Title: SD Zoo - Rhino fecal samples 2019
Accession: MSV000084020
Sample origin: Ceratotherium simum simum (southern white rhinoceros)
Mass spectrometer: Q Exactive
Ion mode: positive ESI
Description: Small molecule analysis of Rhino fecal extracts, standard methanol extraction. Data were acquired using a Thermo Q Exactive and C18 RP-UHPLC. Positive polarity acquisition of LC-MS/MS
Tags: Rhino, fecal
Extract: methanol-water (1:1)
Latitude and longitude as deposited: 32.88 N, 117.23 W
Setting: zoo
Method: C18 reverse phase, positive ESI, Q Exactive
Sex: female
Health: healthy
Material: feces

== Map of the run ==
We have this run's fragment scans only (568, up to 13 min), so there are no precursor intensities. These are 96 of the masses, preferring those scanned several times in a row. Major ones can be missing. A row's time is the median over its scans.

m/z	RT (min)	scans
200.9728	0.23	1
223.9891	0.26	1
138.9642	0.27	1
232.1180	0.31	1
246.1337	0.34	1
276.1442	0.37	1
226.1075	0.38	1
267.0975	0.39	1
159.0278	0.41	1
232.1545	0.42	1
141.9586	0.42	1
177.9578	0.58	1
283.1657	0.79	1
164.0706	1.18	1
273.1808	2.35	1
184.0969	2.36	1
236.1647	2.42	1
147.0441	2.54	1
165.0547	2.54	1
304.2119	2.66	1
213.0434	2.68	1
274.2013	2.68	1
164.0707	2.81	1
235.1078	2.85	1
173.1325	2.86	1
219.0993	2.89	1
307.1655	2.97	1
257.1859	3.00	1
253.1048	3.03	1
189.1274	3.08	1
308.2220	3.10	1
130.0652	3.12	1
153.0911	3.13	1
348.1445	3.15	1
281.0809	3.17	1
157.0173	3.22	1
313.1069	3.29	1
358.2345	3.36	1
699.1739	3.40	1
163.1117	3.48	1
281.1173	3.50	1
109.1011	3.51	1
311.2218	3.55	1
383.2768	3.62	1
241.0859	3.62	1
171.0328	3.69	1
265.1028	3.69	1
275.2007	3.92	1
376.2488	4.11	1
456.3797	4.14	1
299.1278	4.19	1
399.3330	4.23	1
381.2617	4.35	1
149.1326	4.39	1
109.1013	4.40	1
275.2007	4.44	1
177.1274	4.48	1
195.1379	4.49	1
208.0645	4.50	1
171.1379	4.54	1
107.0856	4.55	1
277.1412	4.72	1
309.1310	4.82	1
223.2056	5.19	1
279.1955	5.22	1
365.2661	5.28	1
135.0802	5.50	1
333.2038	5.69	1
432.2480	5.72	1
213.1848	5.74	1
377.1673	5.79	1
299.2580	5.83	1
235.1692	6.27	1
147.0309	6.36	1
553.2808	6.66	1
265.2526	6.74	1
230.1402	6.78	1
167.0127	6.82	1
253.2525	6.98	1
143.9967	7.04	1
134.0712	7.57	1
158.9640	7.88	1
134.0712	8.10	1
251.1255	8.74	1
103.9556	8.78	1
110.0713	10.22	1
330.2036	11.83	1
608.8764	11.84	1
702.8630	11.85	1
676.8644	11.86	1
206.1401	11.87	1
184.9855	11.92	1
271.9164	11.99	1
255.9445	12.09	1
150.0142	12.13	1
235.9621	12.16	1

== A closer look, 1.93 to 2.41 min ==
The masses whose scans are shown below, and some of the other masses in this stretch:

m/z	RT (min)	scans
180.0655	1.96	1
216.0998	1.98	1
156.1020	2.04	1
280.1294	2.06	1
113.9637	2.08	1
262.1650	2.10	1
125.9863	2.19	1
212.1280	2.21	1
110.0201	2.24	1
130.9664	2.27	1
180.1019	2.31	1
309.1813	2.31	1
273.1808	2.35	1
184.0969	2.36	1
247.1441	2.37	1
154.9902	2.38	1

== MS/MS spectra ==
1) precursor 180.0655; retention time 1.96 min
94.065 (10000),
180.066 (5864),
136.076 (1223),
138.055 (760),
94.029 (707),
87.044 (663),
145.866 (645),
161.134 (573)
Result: Likely 4-Acetamidobenzoic acid, CC(=O)Nc1ccc(C(=O)O)cc1 (C9H9NO3, [M+H]+). Confidence 0.82.
Peak assignments:
- 180.066 precursor
- 138.055 C7H8NO2+
- 136.076 C8H10NO+
- 94.065 C6H8N+
- 94.029 C5H4NO+
- 87.044 C4H7O2+
Chance of each structure for C9H9NO3 [M+H]+:
- 4-Acetamidobenzoic acid, CC(=O)Nc1ccc(C(=O)O)cc1, p=0.82
- not listed, p=0.18

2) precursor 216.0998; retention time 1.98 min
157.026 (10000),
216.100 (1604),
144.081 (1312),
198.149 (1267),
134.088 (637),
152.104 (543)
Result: Likely formula C11H15NO2 ([M+Na]+, ion C11H15NNaO2+). Confidence 0.72.
Peak assignments:
- 216.100 precursor
- 157.026 C8H6NaO2+
- 144.081 C10H10N+

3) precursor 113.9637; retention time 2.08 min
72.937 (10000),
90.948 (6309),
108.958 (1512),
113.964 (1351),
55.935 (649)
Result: Likely iron adduct ion: FeC2H4NO+. Confidence 0.97.

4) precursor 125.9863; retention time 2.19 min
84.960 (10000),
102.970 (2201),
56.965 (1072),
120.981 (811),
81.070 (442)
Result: Likely calcium adduct ion: CaC3H4NO2+. Confidence 0.65.

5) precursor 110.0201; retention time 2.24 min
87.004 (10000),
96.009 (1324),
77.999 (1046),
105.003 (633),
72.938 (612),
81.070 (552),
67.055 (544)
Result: Likely inorganic or metal-containing ion. A better scan would help confirm this. Confidence 0.90.

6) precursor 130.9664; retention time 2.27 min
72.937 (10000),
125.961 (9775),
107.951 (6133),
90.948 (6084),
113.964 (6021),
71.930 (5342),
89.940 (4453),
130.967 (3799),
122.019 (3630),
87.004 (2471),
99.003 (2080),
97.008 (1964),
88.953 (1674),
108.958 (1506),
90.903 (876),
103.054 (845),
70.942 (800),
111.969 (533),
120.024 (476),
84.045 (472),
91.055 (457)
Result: Likely inorganic or metal-containing ion. Confidence 0.80.

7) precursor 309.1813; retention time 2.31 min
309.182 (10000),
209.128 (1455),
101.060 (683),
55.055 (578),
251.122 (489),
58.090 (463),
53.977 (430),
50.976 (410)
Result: Likely formula C16H24N2O4 ([M+H]+, ion C16H25N2O4+). A better scan would help confirm this. Confidence 0.76.
Peak assignments:
- 309.182 precursor
- 209.128 C11H17N2O2+
- 101.060 C5H9O2+
- 55.055 C4H7+

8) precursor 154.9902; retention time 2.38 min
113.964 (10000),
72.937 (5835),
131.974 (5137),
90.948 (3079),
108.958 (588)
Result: Likely inorganic or metal-containing ion. Confidence 0.80.

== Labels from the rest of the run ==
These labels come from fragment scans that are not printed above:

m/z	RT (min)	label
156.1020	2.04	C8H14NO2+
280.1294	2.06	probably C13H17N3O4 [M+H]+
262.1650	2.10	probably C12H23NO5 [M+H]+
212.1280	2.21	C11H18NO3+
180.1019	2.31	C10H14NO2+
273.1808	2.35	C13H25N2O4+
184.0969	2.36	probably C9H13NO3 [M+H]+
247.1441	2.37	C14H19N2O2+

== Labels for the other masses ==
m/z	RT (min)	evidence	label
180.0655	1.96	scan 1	likely 4-Acetamidobenzoic acid, C9H9NO3 [M+H]+
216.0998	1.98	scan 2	probably C11H15NO2 [M+Na]+
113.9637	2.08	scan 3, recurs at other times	probably an iron adduct ion (perhaps background, or a peak's tail)
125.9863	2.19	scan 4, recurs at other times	probably a calcium adduct ion (perhaps background, or a peak's tail)
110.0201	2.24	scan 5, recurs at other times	probably an inorganic or metal-containing ion (perhaps background, or a peak's tail)
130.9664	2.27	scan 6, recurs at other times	probably an inorganic or metal-containing ion (perhaps background, or a peak's tail)
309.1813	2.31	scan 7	probably C16H24N2O4 [M+H]+
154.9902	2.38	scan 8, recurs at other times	probably an inorganic or metal-containing ion (perhaps background, or a peak's tail)